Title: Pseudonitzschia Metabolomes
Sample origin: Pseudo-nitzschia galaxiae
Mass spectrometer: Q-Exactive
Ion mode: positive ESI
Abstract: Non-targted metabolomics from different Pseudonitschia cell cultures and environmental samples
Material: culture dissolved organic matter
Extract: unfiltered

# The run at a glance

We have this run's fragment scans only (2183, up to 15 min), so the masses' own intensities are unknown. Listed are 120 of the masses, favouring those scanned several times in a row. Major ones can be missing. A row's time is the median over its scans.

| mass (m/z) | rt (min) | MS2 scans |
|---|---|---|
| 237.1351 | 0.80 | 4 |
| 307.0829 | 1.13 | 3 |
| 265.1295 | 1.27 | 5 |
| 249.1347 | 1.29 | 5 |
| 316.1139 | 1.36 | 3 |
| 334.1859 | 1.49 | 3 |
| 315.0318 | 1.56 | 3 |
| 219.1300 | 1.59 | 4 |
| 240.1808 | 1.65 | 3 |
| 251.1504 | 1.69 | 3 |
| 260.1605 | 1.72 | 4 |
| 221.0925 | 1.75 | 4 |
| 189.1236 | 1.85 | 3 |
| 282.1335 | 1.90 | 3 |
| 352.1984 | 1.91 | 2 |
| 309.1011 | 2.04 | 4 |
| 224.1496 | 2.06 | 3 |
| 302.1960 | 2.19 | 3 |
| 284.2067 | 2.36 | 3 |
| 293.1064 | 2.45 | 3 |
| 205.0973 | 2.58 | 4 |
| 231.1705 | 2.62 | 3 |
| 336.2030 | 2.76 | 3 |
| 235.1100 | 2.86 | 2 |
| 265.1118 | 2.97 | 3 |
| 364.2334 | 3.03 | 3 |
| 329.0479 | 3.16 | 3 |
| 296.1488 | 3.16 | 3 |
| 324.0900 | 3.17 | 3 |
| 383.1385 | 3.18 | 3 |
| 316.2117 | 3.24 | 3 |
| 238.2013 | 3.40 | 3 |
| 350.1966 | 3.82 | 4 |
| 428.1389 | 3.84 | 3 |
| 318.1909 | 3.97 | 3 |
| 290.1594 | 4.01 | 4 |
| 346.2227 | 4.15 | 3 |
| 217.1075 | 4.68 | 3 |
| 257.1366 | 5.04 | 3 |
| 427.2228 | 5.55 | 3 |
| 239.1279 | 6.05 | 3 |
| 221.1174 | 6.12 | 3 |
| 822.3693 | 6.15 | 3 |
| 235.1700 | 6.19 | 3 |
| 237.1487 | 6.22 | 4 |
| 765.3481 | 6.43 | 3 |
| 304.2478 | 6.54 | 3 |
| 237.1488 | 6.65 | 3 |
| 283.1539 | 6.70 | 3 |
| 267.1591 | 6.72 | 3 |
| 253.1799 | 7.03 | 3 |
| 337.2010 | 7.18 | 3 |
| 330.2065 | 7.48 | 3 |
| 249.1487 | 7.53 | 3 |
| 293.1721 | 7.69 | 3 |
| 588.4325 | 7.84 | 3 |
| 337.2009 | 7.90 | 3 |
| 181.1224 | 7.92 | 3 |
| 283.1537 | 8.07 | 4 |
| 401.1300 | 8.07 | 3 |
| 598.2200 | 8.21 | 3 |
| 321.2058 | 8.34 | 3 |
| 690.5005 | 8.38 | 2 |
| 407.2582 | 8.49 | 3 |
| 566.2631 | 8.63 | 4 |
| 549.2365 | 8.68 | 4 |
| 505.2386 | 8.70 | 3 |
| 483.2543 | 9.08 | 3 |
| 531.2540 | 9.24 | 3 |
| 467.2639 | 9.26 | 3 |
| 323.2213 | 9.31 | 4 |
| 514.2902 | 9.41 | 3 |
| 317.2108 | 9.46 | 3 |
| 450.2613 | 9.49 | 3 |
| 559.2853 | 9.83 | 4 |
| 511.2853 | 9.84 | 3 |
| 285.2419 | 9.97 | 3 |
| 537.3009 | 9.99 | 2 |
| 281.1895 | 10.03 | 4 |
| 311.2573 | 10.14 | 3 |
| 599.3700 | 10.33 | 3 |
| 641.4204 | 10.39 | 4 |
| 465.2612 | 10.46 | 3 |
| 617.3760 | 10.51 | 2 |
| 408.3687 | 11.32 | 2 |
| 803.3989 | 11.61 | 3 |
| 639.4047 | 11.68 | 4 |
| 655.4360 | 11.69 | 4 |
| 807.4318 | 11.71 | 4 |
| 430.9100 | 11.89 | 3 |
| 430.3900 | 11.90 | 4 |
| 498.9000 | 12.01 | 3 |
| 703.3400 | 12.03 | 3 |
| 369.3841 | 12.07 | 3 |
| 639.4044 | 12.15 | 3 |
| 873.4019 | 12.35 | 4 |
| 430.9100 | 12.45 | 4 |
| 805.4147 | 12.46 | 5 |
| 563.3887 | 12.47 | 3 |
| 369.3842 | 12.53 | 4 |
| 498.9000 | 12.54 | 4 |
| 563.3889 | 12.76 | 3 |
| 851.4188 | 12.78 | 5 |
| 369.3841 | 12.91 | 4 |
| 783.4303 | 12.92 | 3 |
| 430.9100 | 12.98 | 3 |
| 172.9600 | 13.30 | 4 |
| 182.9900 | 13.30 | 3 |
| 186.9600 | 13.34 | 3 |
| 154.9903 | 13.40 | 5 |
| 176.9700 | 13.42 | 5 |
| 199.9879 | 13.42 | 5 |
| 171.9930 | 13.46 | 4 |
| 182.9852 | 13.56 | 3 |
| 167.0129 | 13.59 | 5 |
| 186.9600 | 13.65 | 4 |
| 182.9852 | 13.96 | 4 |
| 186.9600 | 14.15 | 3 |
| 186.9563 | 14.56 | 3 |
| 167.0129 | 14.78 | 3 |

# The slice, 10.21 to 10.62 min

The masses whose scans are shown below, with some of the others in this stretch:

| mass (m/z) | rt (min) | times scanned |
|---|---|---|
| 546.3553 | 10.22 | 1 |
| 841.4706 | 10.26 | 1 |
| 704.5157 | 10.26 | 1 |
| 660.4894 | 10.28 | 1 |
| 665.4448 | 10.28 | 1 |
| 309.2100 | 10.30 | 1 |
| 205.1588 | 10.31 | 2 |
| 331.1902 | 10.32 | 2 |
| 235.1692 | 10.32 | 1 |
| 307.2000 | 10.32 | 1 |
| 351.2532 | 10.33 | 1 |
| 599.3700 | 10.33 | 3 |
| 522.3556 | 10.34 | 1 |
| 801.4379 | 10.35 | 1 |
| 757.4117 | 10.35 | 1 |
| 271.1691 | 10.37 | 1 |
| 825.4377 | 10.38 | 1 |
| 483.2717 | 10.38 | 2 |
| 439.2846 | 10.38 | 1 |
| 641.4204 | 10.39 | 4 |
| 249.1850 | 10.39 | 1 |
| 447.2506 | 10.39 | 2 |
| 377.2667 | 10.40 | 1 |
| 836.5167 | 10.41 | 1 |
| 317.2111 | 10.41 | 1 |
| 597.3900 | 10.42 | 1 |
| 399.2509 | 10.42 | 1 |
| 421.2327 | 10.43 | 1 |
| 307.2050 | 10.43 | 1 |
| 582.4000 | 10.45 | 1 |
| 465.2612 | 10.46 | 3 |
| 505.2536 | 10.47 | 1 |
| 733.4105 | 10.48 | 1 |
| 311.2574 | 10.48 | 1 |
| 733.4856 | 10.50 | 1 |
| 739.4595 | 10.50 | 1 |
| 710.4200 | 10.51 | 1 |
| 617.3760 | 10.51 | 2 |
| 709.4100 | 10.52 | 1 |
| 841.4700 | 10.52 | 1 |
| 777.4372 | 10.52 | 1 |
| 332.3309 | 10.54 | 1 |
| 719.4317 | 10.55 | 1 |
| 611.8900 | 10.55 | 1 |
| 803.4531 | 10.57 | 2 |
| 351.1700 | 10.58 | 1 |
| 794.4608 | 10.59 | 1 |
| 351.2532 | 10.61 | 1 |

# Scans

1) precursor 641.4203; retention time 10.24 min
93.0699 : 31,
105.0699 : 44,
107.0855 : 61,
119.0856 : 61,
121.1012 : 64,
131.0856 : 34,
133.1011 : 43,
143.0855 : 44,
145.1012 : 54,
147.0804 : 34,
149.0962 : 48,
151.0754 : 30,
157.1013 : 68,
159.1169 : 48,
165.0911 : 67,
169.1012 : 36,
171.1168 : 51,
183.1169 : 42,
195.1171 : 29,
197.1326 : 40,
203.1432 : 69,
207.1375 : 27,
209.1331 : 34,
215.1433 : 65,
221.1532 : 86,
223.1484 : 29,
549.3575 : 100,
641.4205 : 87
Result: Ion formula C42H57O5+; adduct and structure open. Likely class: Prenol lipids.
Candidates for C42H58O6 [M+H-H2O]+, with the chance of each: Fucoxanthin, CC(=O)OC1CC(C)(C)C(=C=CC(C)=CC=CC(C)=CC=CC=C(C)C=CC=C(C)C(=O)CC23OC2(C)CC(O)CC3(C)C)C(C)(O)C1 0.23; other 0.77
Fragment ions: m/z 93.0699 C7H9+; m/z 105.0699 C8H9+; m/z 107.0855 C8H11+; m/z 119.0856 C9H11+; m/z 121.1012 C9H13+; m/z 131.0856 C10H11+; m/z 133.1011 C10H13+; m/z 143.0855 C11H11+; m/z 145.1012 C11H13+; m/z 147.0804 C10H11O+; m/z 149.0962 C10H13O+; m/z 151.0754 C9H11O2+; m/z 157.1013 C12H13+; m/z 159.1169 C12H15+; m/z 165.0911 C10H13O2+; m/z 169.1012 C13H13+; m/z 171.1168 C13H15+; m/z 183.1169 C14H15+; m/z 195.1171 C15H15+; m/z 197.1326 C15H17+; m/z 203.1432 C14H19O+; m/z 207.1375 C13H19O2+; m/z 209.1331 C16H17+; m/z 215.1433 C15H19O+; m/z 221.1532 C14H21O2+; m/z 223.1484 C17H19+; m/z 549.3575 C35H49O5+ (loss of C7H8); m/z 641.4205 C42H57O5+ (precursor)

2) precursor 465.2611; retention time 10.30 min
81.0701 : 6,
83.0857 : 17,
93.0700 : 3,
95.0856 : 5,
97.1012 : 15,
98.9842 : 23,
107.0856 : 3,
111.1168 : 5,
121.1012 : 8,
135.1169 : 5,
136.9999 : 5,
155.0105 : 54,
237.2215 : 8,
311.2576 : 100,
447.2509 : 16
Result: Tentative composition C22H42O8P+. Likely class: Glycerophospholipids.
Fragment ions: m/z 81.0701 C6H9+; m/z 83.0857 C6H11+; m/z 95.0856 C7H11+; m/z 97.1012 C7H13+; m/z 98.9842 H4O4P+; m/z 111.1168 C8H15+; m/z 121.1012 C9H13+; m/z 135.1169 C10H15+; m/z 136.9999 C3H6O4P+; m/z 155.0105 C3H8O5P+; m/z 237.2215 C16H29O+; m/z 311.2576 C19H35O3+; m/z 447.2509 C22H40O7P+ (loss of H2O)

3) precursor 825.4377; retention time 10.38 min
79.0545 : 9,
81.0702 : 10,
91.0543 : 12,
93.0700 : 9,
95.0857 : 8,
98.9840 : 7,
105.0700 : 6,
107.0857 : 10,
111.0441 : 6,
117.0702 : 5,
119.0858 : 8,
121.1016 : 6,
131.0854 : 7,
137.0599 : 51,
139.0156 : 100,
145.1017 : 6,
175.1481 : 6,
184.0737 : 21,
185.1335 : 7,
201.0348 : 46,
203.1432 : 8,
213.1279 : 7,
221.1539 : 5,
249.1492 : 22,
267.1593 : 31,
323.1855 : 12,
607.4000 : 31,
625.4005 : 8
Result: Fragments with one fitting formula: 145.1017 C11H13+, 137.0599 C8H9O2+, 131.0854 C10H11+, 121.1016 C9H13+, 119.0858 C9H11+, 117.0702 C9H9+, 111.0441 C6H7O2+, 107.0857 C8H11+, 105.0700 C8H9+, 95.0857 C7H11+, 93.0700 C7H9+, 91.0543 C7H7+, 81.0702 C6H9+, 79.0545 C6H7+.

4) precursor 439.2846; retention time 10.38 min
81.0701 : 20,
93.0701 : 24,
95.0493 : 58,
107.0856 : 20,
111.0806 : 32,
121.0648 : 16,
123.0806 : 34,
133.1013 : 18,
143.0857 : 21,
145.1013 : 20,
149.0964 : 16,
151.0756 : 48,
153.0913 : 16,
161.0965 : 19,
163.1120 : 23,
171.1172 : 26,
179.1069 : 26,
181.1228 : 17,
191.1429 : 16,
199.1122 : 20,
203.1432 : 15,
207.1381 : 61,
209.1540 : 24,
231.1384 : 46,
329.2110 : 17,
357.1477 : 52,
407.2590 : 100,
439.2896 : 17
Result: Tentative composition C28H39O4+.
Fragment ions: m/z 81.0701 C6H9+; m/z 93.0701 C7H9+; m/z 95.0493 C6H7O+; m/z 107.0856 C8H11+; m/z 111.0806 C7H11O+; m/z 121.0648 C8H9O+; m/z 123.0806 C8H11O+; m/z 133.1013 C10H13+; m/z 143.0857 C11H11+; m/z 145.1013 C11H13+; m/z 149.0964 C10H13O+; m/z 151.0756 C9H11O2+; m/z 153.0913 C9H13O2+; m/z 161.0965 C11H13O+; m/z 163.1120 C11H15O+; m/z 171.1172 C13H15+; m/z 179.1069 C11H15O2+; m/z 181.1228 C11H17O2+; m/z 191.1429 C13H19O+; m/z 199.1122 C14H15O+; m/z 203.1432 C14H19O+; m/z 207.1381 C13H19O2+; m/z 209.1540 C13H21O2+; m/z 231.1384 C15H19O2+; m/z 329.2110 C21H29O3+; m/z 407.2590 C27H35O3+ (loss of CH4O); m/z 439.2896 C28H39O4+ (precursor)

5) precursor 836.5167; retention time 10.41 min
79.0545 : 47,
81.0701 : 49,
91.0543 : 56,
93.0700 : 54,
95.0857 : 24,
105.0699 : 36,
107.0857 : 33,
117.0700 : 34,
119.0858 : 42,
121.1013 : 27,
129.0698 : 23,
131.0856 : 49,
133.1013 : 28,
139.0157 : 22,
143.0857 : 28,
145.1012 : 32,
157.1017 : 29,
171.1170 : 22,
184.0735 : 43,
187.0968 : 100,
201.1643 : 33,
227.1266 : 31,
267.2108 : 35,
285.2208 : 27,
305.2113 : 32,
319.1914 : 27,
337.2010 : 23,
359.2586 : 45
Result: Fragments with one fitting formula: 171.1170 C13H15+, 157.1017 C12H13+, 145.1012 C11H13+, 143.0857 C11H11+, 133.1013 C10H13+, 131.0856 C10H11+, 129.0698 C10H9+, 121.1013 C9H13+, 119.0858 C9H11+, 117.0700 C9H9+, 107.0857 C8H11+, 105.0699 C8H9+, 95.0857 C7H11+, 93.0700 C7H9+, 91.0543 C7H7+, 81.0701 C6H9+, 79.0545 C6H7+. Commonly read as 91.0543 (benzyl or tropylium), though other structures fit.

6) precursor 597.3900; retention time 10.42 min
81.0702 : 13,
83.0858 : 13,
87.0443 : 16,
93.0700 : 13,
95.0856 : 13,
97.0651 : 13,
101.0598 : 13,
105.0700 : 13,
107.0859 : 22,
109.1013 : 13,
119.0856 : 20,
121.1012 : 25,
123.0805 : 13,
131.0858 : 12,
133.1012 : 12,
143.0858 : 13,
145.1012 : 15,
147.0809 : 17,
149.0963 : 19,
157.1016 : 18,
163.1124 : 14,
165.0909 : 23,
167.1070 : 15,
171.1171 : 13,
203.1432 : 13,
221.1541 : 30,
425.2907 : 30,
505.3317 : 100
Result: Fragments with one fitting formula: 171.1171 C13H15+, 167.1070 C10H15O2+, 163.1124 C11H15O+, 157.1016 C12H13+, 149.0963 C10H13O+, 145.1012 C11H13+, 143.0858 C11H11+, 133.1012 C10H13+, 131.0858 C10H11+, 123.0805 C8H11O+, 121.1012 C9H13+, 119.0856 C9H11+, 109.1013 C8H13+, 107.0859 C8H11+, 105.0700 C8H9+, 101.0598 C5H9O2+, 97.0651 C6H9O+, 95.0856 C7H11+, 93.0700 C7H9+, 87.0443 C4H7O2+, 83.0858 C6H11+, 81.0702 C6H9+.

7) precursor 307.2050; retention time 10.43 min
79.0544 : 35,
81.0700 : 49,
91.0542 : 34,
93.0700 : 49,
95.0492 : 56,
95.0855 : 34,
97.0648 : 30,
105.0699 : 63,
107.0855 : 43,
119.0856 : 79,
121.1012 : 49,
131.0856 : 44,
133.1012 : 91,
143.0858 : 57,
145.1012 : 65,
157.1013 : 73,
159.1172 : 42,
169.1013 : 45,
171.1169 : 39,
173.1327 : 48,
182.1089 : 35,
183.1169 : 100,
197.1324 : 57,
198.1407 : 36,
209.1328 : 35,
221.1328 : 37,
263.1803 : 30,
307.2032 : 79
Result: Candidate ion formulas, none certain: C22H27O+, score 0.87. If C22H27O+: fragment formulas: 263.1803 C20H23+, 221.1328 C17H17+, 209.1328 C16H17+, 197.1324 C15H17+, 183.1169 C14H15+, 173.1327 C13H17+, 171.1169 C13H15+, 169.1013 C13H13+, 159.1172 C12H15+, 157.1013 C12H13+, 145.1012 C11H13+, 143.0858 C11H11+, 133.1012 C10H13+, 131.0856 C10H11+, 121.1012 C9H13+, 119.0856 C9H11+, 107.0855 C8H11+, 105.0699 C8H9+, 97.0648 C6H9O+, 95.0855 C7H11+, 95.0492 C6H7O+, 93.0700 C7H9+, 91.0542 C7H7+, 81.0700 C6H9+, 79.0544 C6H7+.

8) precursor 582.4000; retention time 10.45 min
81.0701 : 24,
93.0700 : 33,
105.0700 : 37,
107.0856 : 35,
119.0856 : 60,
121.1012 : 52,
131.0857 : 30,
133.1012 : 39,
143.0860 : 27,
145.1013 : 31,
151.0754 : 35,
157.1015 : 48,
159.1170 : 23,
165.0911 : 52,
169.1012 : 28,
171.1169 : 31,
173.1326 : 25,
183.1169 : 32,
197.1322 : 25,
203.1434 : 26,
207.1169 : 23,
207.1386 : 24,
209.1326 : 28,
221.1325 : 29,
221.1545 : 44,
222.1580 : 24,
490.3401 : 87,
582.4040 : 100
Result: Tentative composition C40H53O3+. The selected precursor is its M+1 isotope peak.

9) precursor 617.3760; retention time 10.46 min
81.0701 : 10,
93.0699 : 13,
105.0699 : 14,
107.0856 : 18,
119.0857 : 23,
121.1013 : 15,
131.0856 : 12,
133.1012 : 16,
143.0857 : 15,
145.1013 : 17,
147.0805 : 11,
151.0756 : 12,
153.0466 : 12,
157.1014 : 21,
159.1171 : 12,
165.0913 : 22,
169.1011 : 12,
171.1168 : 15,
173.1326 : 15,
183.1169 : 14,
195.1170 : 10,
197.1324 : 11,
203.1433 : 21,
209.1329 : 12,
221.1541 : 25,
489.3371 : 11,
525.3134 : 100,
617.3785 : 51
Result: Fragments with one fitting formula: 173.1326 C13H17+, 171.1168 C13H15+, 169.1011 C13H13+, 165.0913 C10H13O2+, 159.1171 C12H15+, 157.1014 C12H13+, 151.0756 C9H11O2+, 145.1013 C11H13+, 143.0857 C11H11+, 133.1012 C10H13+, 131.0856 C10H11+, 121.1013 C9H13+, 119.0857 C9H11+, 107.0856 C8H11+, 105.0699 C8H9+, 93.0699 C7H9+, 81.0701 C6H9+. Candidate ion formulas, none certain: C29H53N4O10+, score 0.25; C39H54O4P+, score 0.18.

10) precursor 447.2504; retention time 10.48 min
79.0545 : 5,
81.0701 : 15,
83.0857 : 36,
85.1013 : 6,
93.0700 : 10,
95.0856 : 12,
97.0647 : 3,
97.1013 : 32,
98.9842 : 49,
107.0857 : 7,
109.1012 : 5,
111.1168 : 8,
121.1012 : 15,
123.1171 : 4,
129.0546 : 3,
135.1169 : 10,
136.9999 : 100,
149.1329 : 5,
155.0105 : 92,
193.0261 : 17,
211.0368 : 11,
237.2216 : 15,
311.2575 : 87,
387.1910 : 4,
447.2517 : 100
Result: Tentative composition C22H40O7P+. Likely class: Glycerophospholipids.
Fragment ions: m/z 79.0545 C6H7+; m/z 81.0701 C6H9+; m/z 83.0857 C6H11+; m/z 85.1013 C6H13+; m/z 93.0700 C7H9+; m/z 95.0856 C7H11+; m/z 97.1013 C7H13+; m/z 98.9842 H4O4P+; m/z 107.0857 C8H11+; m/z 109.1012 C8H13+; m/z 111.1168 C8H15+; m/z 121.1012 C9H13+; m/z 123.1171 C9H15+; m/z 135.1169 C10H15+; m/z 136.9999 C3H6O4P+; m/z 149.1329 C11H17+; m/z 155.0105 C3H8O5P+; m/z 193.0261 C6H10O5P+; m/z 211.0368 C6H12O6P+; m/z 237.2216 C16H29O+; m/z 311.2575 C19H35O3+; m/z 447.2517 C22H40O7P+ (precursor)

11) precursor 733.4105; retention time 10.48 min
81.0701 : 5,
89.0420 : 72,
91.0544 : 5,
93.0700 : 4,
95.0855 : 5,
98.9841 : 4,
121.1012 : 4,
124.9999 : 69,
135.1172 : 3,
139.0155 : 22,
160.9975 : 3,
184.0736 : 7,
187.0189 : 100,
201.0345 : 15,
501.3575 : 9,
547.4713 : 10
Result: Fragments with one fitting formula: 81.0701 C6H9+. Candidate ion formulas, none certain: C42H62NaO7S+, score 0.14.

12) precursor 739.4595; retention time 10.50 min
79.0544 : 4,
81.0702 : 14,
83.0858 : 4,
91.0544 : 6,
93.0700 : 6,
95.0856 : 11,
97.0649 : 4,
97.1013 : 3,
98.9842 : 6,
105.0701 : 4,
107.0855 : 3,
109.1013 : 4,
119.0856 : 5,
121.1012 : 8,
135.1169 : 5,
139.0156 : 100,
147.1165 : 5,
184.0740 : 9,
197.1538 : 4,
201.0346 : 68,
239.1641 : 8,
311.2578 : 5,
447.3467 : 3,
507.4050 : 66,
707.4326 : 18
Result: Losses from the precursor: CH4O to 707.4326. Fragments with one fitting formula: 135.1169 C10H15+, 121.1012 C9H13+, 95.0856 C7H11+, 93.0700 C7H9+, 91.0544 C7H7+, 81.0702 C6H9+.

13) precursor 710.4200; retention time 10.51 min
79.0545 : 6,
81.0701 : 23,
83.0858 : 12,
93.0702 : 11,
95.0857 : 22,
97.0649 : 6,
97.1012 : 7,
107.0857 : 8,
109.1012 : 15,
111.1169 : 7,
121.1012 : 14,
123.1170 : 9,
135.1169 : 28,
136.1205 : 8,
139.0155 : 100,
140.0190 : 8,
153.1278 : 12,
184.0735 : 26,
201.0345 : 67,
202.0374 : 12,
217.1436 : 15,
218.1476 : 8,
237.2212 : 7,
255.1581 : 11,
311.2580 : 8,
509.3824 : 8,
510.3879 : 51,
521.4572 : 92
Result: Fragments with one fitting formula: 153.1278 C10H17O+, 135.1169 C10H15+, 123.1170 C9H15+, 121.1012 C9H13+, 111.1169 C8H15+, 109.1012 C8H13+, 107.0857 C8H11+, 97.1012 C7H13+, 97.0649 C6H9O+, 95.0857 C7H11+, 93.0702 C7H9+, 83.0858 C6H11+, 81.0701 C6H9+, 79.0545 C6H7+.

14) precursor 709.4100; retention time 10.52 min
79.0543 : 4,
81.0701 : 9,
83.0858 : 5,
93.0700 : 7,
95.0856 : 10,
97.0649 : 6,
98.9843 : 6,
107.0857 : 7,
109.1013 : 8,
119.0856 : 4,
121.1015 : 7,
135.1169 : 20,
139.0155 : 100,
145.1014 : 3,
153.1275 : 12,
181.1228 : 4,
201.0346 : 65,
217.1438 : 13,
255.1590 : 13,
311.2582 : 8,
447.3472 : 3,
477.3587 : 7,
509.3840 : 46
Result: Tentative composition C43H58NaO7+. This ion alone may not settle the call.
Fragment ions: m/z 79.0543 C6H7+; m/z 81.0701 C6H9+; m/z 83.0858 C6H11+; m/z 93.0700 C7H9+; m/z 95.0856 C7H11+; m/z 97.0649 C6H9O+; m/z 107.0857 C8H11+; m/z 109.1013 C8H13+; m/z 121.1015 C9H13+; m/z 135.1169 C10H15+; m/z 153.1275 C10H17O+; m/z 181.1228 C11H17O2+; m/z 217.1438 C11H21O4+; m/z 255.1590 C14H23O4+; m/z 311.2582 C19H35O3+; m/z 477.3587 C29H49O5+

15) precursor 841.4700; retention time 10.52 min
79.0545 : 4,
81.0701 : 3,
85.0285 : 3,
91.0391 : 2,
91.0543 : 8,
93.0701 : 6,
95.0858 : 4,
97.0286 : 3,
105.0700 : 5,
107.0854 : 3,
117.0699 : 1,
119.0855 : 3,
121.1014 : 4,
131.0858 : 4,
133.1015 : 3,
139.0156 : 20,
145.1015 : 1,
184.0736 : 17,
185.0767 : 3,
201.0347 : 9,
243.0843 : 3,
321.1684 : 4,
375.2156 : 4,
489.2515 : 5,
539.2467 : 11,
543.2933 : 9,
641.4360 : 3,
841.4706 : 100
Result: Fragments with one fitting formula: 145.1015 C11H13+, 133.1015 C10H13+, 131.0858 C10H11+, 121.1014 C9H13+, 119.0855 C9H11+, 117.0699 C9H9+, 107.0854 C8H11+, 105.0700 C8H9+, 97.0286 C5H5O2+, 95.0858 C7H11+, 93.0701 C7H9+, 91.0543 C7H7+, 91.0391 C3H7O3+, 85.0285 C4H5O2+, 81.0701 C6H9+, 79.0545 C6H7+. Commonly read as 91.0543 (benzyl or tropylium), though other structures fit.

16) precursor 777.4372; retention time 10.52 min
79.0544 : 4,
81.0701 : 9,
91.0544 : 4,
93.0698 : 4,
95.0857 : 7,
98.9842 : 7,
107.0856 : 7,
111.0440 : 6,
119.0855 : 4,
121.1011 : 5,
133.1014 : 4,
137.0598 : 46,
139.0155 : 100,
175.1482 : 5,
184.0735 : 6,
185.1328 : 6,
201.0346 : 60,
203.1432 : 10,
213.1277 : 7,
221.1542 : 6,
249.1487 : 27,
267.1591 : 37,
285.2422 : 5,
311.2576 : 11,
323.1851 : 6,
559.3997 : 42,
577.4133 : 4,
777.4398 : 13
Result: Fragments with one fitting formula: 137.0598 C8H9O2+, 121.1011 C9H13+, 111.0440 C6H7O2+, 107.0856 C8H11+, 95.0857 C7H11+, 81.0701 C6H9+.

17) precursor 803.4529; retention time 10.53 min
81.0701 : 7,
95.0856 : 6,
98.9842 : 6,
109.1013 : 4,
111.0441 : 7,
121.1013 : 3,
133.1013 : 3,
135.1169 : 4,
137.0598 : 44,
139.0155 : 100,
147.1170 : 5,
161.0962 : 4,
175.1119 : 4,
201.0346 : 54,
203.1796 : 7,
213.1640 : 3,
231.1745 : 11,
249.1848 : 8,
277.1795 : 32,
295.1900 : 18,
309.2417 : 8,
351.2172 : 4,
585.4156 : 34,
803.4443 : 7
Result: Fragments with one fitting formula: 137.0598 C8H9O2+, 111.0441 C6H7O2+, 95.0856 C7H11+, 81.0701 C6H9+.

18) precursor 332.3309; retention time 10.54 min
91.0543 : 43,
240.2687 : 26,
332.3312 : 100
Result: [M]+ of C23H42N; a weak lead is Benzyl-dimethyl-tetradecylammonium, CCCCCCCCCCCCCC[N+](C)(C)Cc1ccccc1 or something close to it. Likely class: Benzene and substituted derivatives.
Fragment ions: m/z 91.0543 C7H7+; m/z 240.2687 C16H34N+ (loss of C7H8); m/z 332.3312 C23H42N+ (precursor)

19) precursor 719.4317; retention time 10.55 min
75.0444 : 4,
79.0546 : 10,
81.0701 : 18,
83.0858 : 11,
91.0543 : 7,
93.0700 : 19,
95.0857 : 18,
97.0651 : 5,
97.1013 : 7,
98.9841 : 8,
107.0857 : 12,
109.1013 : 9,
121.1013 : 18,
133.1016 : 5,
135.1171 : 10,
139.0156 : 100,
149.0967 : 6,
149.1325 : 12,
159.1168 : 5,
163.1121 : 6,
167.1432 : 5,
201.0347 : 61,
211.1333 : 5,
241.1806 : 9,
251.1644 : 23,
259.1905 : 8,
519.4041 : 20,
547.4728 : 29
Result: Fragments with one fitting formula: 163.1121 C11H15O+, 159.1168 C12H15+, 149.1325 C11H17+, 149.0967 C10H13O+, 135.1171 C10H15+, 133.1016 C10H13+, 121.1013 C9H13+, 109.1013 C8H13+, 107.0857 C8H11+, 97.1013 C7H13+, 95.0857 C7H11+, 93.0700 C7H9+, 91.0543 C7H7+, 83.0858 C6H11+, 81.0701 C6H9+, 79.0546 C6H7+.

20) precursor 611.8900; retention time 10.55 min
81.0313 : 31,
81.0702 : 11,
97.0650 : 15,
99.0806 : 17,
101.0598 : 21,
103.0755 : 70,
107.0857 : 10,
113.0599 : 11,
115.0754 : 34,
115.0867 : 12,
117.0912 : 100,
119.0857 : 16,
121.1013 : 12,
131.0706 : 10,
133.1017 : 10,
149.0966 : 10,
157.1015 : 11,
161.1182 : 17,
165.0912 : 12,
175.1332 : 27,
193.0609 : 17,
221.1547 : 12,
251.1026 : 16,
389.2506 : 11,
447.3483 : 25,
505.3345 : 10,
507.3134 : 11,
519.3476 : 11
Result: Fragments with one fitting formula: 165.0912 C10H13O2+, 157.1015 C12H13+, 149.0966 C10H13O+, 133.1017 C10H13+, 131.0706 C6H11O3+, 121.1013 C9H13+, 119.0857 C9H11+, 117.0912 C6H13O2+, 115.0867 C5H11N2O+, 115.0754 C6H11O2+, 113.0599 C6H9O2+, 107.0857 C8H11+, 103.0755 C5H11O2+, 101.0598 C5H9O2+, 99.0806 C6H11O+, 97.0650 C6H9O+, 81.0702 C6H9+.

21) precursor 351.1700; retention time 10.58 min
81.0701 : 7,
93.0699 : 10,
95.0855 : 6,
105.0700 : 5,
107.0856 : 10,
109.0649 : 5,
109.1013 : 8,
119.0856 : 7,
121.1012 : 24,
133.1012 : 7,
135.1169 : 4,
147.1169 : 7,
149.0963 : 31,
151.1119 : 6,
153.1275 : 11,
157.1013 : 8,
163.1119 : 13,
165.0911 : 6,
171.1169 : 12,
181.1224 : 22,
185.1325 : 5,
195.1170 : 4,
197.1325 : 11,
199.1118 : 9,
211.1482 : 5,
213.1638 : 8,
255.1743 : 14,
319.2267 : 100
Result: Fragments with one fitting formula: 171.1169 C13H15+, 165.0911 C10H13O2+, 163.1119 C11H15O+, 157.1013 C12H13+, 153.1275 C10H17O+, 151.1119 C10H15O+, 149.0963 C10H13O+, 147.1169 C11H15+, 133.1012 C10H13+, 121.1012 C9H13+, 119.0856 C9H11+, 109.1013 C8H13+, 109.0649 C7H9O+, 107.0856 C8H11+, 105.0700 C8H9+, 95.0855 C7H11+, 93.0699 C7H9+, 81.0701 C6H9+.

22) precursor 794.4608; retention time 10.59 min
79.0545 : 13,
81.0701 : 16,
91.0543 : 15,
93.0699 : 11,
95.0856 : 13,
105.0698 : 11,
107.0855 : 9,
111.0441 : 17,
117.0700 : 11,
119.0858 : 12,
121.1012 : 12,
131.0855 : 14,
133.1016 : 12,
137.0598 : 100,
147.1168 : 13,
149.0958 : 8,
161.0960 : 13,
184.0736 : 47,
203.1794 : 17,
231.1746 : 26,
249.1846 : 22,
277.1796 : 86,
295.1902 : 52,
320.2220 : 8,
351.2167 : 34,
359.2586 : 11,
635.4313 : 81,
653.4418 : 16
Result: Tentative composition C42H69NO11P+.
Fragment ions: m/z 79.0545 C6H7+; m/z 81.0701 C6H9+; m/z 91.0543 C7H7+; m/z 93.0699 C7H9+; m/z 95.0856 C7H11+; m/z 105.0698 C8H9+; m/z 107.0855 C8H11+; m/z 111.0441 C6H7O2+; m/z 117.0700 C9H9+; m/z 119.0858 C9H11+; m/z 121.1012 C9H13+; m/z 131.0855 C10H11+; m/z 133.1016 C10H13+; m/z 137.0598 C8H9O2+; m/z 147.1168 C11H15+; m/z 149.0958 C10H13O+; m/z 161.0960 C11H13O+; m/z 184.0736 C5H15NO4P+; m/z 203.1794 C15H23+; m/z 231.1746 C16H23O+; m/z 249.1846 C16H25O2+; m/z 277.1796 C17H25O3+; m/z 295.1902 C17H27O4+; m/z 320.2220 C19H30NO3+; m/z 351.2167 C20H31O5+; m/z 359.2586 C23H35O3+; m/z 635.4313 C40H59O6+; m/z 653.4418 C40H61O7+

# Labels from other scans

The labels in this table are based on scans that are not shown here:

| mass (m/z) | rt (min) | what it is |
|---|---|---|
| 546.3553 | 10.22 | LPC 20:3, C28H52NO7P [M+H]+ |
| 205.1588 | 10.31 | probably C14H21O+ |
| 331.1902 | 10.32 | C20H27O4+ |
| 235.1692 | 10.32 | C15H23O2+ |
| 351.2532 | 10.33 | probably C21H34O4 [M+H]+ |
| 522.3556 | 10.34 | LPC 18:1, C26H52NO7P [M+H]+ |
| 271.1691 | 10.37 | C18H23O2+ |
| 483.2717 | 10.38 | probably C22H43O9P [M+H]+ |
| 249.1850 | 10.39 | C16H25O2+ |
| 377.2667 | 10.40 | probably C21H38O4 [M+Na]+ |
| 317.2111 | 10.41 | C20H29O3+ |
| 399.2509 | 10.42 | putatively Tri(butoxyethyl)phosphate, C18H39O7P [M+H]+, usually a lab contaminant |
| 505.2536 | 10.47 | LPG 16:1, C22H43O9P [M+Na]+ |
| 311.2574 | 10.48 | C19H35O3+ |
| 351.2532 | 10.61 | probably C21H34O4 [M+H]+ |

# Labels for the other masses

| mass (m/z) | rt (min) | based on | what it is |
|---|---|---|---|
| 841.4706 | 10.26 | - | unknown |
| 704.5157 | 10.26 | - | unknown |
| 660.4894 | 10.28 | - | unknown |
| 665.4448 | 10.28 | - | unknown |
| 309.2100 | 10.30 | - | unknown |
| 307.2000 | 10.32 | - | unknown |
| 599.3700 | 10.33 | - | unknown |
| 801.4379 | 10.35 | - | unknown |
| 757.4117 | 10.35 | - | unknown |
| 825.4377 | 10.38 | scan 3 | unknown |
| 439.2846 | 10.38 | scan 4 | tentatively C28H39O4+ |
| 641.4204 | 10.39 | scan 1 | C42H57O5+ |
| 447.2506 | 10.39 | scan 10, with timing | probably [M+H-2H2O]+ of the molecule that gives 483.2717 (C22H43O9P) |
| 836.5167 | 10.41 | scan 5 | unknown |
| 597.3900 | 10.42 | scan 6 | unknown |
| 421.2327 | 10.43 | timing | probably [M+Na]+ of the molecule that gives 399.2509 (putatively Tri(butoxyethyl)phosphate), usually a lab contaminant |
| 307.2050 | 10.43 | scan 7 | unknown |
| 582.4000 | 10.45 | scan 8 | perhaps an isotope peak of C40H53O3+ |
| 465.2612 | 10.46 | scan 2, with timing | probably [M+H-H2O]+ of the molecule that gives 483.2717 (C22H43O9P) |
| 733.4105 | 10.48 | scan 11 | unknown |
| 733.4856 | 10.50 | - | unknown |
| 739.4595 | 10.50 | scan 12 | unknown |
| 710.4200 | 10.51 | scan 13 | unknown |
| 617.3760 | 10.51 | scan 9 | unknown |
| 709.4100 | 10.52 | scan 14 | tentatively C43H58NaO7+ |
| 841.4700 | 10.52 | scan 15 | unknown |
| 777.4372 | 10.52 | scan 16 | unknown |
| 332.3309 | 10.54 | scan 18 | tentatively Benzyl-dimethyl-tetradecylammonium or an isomer, C23H42N [M]+, usually a lab contaminant |
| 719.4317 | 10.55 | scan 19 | unknown |
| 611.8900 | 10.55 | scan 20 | unknown |
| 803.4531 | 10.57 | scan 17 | unknown |
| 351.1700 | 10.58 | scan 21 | unknown |
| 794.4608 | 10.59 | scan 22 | tentatively C42H69NO11P+ |

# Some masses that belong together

- At 10.38 min, 3 masses probably come from one molecule, C22H43O9P: 483.2717 [M+H]+, 465.2612 [M+H-H2O]+ and 447.2506 [M+H-2H2O]+.
- At 10.42 min, 2 masses probably come from one molecule, putatively Tri(butoxyethyl)phosphate (C18H39O7P), usually a lab contaminant: 399.2509 [M+H]+ and 421.2327 [M+Na]+.